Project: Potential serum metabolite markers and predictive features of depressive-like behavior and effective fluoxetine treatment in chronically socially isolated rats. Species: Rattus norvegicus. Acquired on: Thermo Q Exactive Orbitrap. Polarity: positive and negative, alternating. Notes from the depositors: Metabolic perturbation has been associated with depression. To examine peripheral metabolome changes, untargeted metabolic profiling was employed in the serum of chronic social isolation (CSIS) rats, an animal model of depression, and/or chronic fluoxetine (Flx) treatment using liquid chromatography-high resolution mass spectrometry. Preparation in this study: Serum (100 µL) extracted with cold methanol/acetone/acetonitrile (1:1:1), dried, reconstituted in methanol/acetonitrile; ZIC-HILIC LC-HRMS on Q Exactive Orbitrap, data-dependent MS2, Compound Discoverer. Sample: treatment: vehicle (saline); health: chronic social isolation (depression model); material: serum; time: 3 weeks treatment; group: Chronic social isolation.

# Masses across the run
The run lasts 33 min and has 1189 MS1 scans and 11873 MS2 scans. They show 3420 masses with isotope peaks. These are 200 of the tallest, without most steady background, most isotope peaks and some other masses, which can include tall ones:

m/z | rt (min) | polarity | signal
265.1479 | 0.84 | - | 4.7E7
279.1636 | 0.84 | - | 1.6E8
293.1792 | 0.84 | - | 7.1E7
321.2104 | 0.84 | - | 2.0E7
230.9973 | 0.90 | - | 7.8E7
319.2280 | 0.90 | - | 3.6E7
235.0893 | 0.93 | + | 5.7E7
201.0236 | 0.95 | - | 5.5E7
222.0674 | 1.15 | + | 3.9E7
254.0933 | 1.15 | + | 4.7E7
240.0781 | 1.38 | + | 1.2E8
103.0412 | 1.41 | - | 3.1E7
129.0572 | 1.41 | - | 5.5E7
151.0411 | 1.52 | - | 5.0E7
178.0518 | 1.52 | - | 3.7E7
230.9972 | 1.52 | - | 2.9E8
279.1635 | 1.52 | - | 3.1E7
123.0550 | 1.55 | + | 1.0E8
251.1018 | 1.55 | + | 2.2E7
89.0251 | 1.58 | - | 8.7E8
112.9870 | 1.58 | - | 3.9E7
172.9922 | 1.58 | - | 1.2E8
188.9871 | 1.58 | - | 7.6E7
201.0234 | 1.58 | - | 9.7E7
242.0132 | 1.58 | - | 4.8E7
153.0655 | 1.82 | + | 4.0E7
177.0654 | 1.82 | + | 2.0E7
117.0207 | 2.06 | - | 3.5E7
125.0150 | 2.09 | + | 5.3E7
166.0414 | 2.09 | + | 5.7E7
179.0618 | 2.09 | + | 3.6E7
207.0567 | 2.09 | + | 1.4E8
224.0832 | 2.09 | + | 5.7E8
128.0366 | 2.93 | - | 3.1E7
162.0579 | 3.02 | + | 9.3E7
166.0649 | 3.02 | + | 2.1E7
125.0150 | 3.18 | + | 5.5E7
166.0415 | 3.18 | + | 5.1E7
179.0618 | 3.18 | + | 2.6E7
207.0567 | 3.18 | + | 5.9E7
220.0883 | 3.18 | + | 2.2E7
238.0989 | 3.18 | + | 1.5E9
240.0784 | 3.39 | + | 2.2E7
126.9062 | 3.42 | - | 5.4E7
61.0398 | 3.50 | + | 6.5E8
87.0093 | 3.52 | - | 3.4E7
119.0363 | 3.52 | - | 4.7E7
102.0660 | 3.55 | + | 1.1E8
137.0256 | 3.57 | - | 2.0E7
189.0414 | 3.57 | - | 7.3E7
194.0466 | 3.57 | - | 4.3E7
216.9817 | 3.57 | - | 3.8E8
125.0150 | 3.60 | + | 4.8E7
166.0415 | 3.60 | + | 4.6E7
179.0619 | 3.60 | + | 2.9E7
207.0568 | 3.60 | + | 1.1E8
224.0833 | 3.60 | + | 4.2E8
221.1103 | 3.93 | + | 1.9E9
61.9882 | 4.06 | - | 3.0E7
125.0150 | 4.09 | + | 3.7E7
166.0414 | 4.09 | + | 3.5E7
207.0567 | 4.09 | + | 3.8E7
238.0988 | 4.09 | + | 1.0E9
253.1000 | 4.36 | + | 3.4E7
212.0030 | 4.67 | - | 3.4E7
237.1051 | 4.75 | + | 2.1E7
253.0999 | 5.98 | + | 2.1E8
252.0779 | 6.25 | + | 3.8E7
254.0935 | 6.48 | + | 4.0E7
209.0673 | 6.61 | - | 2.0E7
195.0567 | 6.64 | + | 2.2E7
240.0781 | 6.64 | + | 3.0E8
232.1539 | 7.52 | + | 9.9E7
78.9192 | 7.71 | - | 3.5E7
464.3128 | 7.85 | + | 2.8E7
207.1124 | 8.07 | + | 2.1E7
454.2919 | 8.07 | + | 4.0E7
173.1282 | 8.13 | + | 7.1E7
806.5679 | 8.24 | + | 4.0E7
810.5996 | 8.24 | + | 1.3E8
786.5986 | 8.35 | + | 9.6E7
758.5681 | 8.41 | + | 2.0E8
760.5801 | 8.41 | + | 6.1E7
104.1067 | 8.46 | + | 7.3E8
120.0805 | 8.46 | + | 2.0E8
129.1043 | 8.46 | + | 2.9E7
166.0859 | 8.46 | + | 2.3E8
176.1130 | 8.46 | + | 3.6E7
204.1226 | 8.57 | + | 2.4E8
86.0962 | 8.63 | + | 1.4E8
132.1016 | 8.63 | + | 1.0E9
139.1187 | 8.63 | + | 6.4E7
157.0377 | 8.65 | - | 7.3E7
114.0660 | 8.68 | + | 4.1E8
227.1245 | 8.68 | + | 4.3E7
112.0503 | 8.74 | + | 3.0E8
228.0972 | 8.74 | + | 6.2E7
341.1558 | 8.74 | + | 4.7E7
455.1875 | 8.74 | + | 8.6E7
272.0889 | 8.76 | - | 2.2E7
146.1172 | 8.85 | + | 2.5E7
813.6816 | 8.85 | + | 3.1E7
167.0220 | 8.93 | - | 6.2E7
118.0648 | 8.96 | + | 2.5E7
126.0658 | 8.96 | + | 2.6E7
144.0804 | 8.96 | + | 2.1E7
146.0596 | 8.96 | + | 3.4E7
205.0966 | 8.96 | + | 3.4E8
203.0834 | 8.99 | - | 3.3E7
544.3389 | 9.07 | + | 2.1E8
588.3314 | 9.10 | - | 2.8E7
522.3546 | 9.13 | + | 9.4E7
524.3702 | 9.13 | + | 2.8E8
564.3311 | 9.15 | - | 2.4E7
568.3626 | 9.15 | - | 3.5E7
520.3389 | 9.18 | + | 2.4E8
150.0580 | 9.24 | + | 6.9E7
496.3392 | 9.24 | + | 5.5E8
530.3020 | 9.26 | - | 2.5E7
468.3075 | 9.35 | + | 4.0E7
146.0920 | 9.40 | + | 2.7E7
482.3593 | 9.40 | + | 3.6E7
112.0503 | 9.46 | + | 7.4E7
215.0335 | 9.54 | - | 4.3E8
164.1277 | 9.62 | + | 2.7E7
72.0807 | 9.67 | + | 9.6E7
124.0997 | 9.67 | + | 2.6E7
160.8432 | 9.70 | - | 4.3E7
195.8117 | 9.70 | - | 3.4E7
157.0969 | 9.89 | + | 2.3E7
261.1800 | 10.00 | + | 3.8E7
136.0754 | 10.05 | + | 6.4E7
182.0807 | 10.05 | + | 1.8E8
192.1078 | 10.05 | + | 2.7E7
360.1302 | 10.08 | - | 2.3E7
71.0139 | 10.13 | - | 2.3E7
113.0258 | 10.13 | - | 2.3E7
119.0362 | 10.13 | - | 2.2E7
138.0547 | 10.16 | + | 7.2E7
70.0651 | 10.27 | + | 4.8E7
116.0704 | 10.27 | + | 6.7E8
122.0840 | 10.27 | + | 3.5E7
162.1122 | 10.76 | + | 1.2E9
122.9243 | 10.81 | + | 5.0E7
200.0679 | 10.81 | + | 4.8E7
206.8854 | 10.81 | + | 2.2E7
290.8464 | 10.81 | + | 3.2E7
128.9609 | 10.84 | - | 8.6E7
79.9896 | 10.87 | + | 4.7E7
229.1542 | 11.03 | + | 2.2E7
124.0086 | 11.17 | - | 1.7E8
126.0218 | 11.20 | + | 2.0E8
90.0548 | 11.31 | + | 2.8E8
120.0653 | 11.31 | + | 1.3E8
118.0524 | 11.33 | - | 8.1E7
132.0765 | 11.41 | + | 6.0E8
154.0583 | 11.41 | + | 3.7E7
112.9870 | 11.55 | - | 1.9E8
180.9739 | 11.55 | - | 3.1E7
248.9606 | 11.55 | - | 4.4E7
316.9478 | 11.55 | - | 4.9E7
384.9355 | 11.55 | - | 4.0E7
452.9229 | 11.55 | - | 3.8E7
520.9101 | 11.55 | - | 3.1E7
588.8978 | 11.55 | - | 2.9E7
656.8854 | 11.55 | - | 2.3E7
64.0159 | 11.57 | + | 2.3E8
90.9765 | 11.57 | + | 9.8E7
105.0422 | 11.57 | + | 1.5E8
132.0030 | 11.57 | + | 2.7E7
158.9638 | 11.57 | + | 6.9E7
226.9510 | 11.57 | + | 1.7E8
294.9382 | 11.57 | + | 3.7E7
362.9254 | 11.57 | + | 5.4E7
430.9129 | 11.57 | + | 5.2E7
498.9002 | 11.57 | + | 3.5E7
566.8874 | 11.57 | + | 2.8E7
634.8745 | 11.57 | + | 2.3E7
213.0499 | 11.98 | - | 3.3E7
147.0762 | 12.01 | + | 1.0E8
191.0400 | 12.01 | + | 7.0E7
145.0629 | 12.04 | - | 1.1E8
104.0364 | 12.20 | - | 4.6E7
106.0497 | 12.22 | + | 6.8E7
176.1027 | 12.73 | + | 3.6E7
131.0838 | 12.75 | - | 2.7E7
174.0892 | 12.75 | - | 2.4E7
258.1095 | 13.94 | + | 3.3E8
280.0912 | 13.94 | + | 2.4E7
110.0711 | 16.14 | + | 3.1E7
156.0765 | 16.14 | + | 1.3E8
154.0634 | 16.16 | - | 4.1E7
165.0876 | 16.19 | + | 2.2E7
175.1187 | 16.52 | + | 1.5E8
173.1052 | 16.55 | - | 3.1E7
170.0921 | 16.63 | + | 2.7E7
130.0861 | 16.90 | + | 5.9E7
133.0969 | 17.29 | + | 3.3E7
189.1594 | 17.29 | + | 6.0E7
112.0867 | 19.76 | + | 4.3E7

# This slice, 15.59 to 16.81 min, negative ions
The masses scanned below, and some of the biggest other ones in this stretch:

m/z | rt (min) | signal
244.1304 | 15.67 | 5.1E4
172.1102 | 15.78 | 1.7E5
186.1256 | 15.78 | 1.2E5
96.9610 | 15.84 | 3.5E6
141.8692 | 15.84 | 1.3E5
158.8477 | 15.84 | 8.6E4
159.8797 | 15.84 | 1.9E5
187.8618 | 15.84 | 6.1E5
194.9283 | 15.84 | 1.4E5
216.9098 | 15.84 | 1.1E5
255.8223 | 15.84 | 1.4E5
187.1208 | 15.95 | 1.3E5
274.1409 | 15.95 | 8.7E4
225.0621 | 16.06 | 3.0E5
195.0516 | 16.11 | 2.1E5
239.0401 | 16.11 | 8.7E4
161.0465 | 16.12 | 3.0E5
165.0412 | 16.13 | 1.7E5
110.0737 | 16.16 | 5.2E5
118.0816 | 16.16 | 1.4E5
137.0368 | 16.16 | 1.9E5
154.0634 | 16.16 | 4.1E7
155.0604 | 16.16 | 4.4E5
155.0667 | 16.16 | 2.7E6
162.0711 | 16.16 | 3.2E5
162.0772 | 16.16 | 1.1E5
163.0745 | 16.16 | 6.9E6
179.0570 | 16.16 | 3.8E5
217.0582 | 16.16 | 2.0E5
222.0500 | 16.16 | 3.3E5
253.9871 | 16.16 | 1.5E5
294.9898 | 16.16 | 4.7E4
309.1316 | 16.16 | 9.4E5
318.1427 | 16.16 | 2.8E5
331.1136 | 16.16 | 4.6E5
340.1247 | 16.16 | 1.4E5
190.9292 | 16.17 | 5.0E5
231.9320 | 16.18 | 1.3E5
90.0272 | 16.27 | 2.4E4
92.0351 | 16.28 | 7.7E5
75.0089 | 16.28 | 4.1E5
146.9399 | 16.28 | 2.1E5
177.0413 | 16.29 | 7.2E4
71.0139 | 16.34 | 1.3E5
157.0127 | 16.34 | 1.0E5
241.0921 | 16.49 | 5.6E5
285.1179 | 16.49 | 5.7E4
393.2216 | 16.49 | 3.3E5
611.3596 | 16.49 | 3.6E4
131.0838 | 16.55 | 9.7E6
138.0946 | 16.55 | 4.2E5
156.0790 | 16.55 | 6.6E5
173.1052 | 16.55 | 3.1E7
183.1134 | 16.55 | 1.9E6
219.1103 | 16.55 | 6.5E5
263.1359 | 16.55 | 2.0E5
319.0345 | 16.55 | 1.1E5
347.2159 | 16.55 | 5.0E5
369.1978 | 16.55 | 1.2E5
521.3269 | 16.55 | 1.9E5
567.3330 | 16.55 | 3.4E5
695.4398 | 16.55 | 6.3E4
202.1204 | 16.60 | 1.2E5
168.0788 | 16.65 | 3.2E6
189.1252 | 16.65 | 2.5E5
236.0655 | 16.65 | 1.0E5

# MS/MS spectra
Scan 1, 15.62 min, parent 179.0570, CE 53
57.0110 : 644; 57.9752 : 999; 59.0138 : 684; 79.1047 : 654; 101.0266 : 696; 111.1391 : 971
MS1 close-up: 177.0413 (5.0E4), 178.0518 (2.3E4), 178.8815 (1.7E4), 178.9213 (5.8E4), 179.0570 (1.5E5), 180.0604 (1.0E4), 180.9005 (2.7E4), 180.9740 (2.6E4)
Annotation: Ion formula probably C7H7N4O2-. Much of the strong signal is not assigned to this ion.

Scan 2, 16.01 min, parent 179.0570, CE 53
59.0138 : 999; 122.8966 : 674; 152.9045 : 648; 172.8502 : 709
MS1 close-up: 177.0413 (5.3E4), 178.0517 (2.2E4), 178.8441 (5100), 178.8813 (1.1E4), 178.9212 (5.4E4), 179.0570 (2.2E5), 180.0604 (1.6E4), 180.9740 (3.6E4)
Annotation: Ion formula probably C7H7N4O2-. Much of the strong signal is not assigned to this ion.

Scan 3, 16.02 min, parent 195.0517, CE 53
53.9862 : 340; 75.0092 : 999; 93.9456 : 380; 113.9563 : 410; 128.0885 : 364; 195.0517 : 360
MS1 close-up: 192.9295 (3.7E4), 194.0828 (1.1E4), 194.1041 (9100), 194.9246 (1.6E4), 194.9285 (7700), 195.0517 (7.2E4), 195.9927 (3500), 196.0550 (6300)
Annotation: Ion formula probably C7H7N4O3-. Much of the strong signal is not assigned to this ion.

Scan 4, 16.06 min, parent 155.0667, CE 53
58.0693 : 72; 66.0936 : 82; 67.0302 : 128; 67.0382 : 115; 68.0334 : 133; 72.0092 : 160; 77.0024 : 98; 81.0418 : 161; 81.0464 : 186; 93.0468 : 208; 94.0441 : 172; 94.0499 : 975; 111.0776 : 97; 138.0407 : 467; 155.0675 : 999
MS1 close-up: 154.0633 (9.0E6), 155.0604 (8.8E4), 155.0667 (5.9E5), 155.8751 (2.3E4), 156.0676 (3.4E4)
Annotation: Neutral losses: NH3 to 138.0407.

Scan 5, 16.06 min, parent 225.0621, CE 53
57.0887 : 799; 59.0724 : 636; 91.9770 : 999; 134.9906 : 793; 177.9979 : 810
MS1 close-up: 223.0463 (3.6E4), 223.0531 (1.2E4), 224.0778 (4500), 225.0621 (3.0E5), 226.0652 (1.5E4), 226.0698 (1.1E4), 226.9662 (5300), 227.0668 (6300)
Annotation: Ion formula probably C8H9N4O4-. This ion alone may not settle the call. Much of the strong signal is not assigned to this ion.

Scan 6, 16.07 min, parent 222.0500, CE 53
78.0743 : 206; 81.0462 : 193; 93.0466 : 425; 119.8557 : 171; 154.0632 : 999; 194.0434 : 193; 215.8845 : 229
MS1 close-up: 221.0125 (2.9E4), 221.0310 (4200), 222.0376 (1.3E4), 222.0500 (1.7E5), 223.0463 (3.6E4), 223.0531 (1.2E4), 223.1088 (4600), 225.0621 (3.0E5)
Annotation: No annotation.

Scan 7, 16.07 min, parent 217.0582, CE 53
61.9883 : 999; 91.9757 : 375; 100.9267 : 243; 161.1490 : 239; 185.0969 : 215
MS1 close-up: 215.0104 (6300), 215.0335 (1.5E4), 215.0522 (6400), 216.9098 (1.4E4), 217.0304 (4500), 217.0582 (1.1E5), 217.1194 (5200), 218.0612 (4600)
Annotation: Ion formula probably C7H13N4S2-. Much of the strong signal is not assigned to this ion.

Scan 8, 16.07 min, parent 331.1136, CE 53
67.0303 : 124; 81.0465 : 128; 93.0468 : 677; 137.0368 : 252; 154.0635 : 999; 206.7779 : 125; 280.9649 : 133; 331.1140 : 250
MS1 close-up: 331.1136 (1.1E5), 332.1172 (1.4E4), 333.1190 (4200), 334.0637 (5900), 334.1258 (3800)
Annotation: Ion formula probably C12H16N6NaO4-. This ion alone may not settle the call.

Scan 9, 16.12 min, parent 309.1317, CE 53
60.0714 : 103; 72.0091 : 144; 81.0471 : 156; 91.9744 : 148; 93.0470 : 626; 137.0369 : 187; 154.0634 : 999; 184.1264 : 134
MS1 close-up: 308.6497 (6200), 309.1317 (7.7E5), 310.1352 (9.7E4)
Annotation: Composition C12H17N6O4-; not identified further. Class: Carboxylic acids and derivatives. This ion alone may not settle the call.

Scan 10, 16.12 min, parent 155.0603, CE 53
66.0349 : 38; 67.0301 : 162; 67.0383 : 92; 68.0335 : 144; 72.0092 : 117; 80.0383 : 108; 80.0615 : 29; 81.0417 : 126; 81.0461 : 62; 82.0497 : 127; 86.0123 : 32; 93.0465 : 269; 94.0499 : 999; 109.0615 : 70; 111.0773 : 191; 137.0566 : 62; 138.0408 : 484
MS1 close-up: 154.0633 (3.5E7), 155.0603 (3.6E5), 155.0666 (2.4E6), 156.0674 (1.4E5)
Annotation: No annotation. The spectrum may be mixed.

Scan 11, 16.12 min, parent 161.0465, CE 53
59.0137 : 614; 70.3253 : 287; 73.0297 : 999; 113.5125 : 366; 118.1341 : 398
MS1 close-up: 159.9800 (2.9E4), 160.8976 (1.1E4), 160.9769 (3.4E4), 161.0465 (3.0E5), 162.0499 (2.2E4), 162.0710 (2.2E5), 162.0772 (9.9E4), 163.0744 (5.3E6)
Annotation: Ion formula probably C7H5N4O-. Much of the strong signal is not assigned to this ion.

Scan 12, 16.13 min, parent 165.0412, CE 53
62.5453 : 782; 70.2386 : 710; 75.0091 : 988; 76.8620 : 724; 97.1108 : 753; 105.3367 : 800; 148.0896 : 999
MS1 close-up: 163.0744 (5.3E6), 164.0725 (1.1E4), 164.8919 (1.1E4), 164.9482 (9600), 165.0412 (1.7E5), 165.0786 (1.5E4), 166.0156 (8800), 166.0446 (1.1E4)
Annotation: Ion formula probably C6H5N4O2-. Much of the strong signal is not assigned to this ion.

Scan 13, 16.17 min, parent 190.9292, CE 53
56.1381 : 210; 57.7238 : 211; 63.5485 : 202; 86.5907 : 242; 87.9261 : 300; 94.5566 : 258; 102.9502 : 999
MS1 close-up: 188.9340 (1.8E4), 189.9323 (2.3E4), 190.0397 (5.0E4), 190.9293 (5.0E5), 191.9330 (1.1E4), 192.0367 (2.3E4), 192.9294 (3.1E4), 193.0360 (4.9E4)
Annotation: Reads as inorganic or metal-containing ion. A better scan would help confirm this.

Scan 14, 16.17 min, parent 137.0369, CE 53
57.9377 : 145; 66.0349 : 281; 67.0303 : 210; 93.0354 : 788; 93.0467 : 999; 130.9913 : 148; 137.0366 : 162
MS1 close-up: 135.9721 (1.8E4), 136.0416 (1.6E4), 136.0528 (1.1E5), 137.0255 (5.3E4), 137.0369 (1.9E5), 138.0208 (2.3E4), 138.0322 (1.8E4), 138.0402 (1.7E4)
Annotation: Assigned ions: 93.0467 C5H5N2-, 67.0303 C3H3N2-, 66.0349 C4H4N-. Ion formula probably C6H5N2O2-.

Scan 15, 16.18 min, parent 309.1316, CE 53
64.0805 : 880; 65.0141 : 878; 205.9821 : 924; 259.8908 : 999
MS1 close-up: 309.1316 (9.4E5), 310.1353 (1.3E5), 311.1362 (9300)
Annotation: Ion formula probably C12H17N6O4-. This ion alone may not settle the call. Much of the strong signal is not assigned to this ion.

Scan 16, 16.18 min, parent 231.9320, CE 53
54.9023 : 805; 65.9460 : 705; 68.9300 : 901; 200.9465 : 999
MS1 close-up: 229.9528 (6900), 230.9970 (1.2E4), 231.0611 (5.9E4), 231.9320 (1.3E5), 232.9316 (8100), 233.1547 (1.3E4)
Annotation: Reads as inorganic or metal-containing ion.

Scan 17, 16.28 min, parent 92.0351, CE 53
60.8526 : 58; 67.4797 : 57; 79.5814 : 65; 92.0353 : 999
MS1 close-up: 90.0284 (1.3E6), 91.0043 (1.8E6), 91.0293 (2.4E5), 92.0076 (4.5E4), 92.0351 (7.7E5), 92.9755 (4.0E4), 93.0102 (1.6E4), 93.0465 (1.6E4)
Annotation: Ion formula probably C2H6NO3-. A better scan would help confirm this.

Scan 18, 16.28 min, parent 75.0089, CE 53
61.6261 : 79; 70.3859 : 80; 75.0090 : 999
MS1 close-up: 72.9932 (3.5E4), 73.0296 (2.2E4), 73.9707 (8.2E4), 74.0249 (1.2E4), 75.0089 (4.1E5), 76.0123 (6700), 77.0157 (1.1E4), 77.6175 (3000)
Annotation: Ion formula probably C2H3O3-. May be an in-source fragment.

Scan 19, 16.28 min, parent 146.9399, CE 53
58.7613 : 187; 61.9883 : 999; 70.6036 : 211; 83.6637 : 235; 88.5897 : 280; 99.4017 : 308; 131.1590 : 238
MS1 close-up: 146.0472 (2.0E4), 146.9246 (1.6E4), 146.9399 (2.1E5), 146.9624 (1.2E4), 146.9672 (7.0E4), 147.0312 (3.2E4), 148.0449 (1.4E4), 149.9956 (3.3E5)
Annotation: Reads as inorganic or metal-containing ion. A better scan would help confirm this.

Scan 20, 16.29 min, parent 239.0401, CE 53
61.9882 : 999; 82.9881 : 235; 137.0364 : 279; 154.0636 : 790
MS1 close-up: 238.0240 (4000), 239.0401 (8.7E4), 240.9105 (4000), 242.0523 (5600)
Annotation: Ion formula probably C7H12N4NaS2-. This ion alone may not settle the call. Much of the strong signal is not assigned to this ion.

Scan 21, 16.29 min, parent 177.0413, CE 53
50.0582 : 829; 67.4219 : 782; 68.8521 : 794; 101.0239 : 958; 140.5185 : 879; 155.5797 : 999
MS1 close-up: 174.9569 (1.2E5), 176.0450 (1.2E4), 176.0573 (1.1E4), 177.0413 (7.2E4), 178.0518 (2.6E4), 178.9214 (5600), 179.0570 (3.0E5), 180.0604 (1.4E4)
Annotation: Ion formula probably C7H5N4O2-. This ion alone may not settle the call. Much of the strong signal is not assigned to this ion.

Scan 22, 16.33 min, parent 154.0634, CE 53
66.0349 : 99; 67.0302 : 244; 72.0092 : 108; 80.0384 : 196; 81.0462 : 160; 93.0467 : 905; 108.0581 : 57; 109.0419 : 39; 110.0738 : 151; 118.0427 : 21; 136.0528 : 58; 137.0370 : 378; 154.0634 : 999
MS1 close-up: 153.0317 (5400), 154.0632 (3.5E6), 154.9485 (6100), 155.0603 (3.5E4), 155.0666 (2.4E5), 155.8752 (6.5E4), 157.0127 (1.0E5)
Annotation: Neutral losses: NH3 to 137.0370, CO2 to 110.0738.

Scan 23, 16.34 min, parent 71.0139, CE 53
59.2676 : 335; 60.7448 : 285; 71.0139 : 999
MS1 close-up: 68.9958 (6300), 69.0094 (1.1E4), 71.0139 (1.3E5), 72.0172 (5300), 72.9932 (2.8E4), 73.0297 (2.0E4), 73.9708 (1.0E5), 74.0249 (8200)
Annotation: Composition C3H3O2-; not identified further. May be an in-source fragment.

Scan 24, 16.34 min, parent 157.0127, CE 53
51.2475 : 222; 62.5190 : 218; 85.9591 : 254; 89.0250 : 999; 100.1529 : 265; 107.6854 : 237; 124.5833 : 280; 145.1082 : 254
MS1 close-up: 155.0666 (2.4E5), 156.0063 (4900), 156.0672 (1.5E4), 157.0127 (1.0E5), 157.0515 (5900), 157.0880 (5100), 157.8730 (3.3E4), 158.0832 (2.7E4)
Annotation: Ion formula probably C5H2N4NaO-. This ion alone may not settle the call. Much of the strong signal is not assigned to this ion.

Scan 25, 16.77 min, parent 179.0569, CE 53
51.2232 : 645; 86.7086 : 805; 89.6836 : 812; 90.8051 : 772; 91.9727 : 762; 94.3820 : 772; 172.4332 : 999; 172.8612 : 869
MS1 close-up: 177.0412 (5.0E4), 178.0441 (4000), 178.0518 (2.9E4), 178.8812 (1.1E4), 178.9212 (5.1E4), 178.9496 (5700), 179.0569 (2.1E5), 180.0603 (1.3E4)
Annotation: Composition C7H7N4O2-; not identified further. May be an in-source fragment. Much of the strong signal is not assigned to this ion.

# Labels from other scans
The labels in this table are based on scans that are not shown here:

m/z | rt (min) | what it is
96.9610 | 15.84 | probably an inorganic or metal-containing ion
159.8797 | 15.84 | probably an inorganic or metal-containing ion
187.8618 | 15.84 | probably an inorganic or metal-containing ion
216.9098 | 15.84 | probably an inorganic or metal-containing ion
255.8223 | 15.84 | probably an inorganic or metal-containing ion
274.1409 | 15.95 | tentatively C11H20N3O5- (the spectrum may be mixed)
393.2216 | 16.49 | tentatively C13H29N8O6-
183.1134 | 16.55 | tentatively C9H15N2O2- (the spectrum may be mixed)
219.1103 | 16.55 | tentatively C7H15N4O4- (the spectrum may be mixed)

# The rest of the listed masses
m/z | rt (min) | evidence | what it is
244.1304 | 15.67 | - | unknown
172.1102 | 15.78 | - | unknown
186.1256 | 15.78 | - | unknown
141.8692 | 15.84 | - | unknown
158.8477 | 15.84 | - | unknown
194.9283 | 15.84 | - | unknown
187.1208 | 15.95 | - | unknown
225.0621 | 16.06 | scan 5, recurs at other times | tentatively C8H9N4O4- (the spectrum may be mixed) (perhaps background, or a peak's tail)
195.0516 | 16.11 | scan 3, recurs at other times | tentatively C7H7N4O3- (the spectrum may be mixed) (perhaps background, or a peak's tail)
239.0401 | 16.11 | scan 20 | tentatively C7H12N4NaS2- (the spectrum may be mixed)
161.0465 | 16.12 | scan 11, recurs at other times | tentatively C7H5N4O- (the spectrum may be mixed) (perhaps background, or a peak's tail)
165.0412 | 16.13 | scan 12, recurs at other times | tentatively C6H5N4O2- (the spectrum may be mixed) (perhaps background, or a peak's tail)
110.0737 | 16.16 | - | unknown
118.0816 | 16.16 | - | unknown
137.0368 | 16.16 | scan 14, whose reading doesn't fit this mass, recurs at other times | unknown (perhaps background, or a peak's tail)
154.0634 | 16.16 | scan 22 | unknown
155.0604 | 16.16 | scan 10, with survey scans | probably an isotope peak of 154.0634
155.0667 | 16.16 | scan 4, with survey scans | probably an isotope peak of 154.0634
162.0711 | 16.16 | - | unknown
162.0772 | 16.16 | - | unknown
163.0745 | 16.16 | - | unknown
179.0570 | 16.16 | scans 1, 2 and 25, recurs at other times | tentatively C7H7N4O2- (the spectrum may be mixed) (perhaps background, or a peak's tail)
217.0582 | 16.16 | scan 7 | tentatively C7H13N4S2- (the spectrum may be mixed)
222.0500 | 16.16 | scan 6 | unknown
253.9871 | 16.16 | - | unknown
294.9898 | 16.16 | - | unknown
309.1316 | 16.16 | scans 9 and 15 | probably C12H17N6O4-
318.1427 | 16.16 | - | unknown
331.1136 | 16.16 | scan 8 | tentatively C12H16N6NaO4-
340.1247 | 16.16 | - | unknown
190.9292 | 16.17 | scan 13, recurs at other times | probably an inorganic or metal-containing ion (perhaps background, or a peak's tail)
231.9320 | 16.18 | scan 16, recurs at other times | probably an inorganic or metal-containing ion (perhaps background, or a peak's tail)
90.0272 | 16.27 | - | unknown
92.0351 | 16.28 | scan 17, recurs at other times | tentatively C2H6NO3- (perhaps background, or a peak's tail)
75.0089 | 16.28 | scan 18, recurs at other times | tentatively C2H3O3- (perhaps background, or a peak's tail)
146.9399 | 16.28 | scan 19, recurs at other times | probably an inorganic or metal-containing ion (perhaps background, or a peak's tail)
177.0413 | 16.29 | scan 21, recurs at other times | tentatively C7H5N4O2- (the spectrum may be mixed) (perhaps background, or a peak's tail)
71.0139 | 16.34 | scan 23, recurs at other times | probably C3H3O2- (perhaps background, or a peak's tail)
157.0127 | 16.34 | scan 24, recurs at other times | tentatively C5H2N4NaO- (the spectrum may be mixed) (perhaps background, or a peak's tail)
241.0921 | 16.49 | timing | probably [M-H+HCOONa]- of the molecule that gives 219.1103 (tentatively C6H14N4O2)
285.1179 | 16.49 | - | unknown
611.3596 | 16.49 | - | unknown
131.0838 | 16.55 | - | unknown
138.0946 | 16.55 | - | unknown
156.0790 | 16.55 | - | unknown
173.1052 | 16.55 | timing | probably [M-H]- of the molecule that gives 219.1103 (tentatively C6H14N4O2)
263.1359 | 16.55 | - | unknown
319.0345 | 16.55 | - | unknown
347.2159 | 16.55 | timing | probably [2M-H]- of the molecule that gives 219.1103 (tentatively C6H14N4O2)
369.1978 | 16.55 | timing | probably [2M+Na-2H]- of the molecule that gives 219.1103 (tentatively C6H14N4O2)
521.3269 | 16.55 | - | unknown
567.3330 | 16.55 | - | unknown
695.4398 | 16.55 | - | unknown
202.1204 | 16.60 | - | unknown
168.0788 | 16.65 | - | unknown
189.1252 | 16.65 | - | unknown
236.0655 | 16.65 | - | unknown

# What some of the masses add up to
- At 16.55 min, 5 masses probably come from one molecule, C6H14N4O2: 219.1103 [M+HCOO]-, 173.1052 [M-H]-, 241.0921 [M-H+HCOONa]-, 347.2159 [2M-H]- and 369.1978 [2M+Na-2H]-.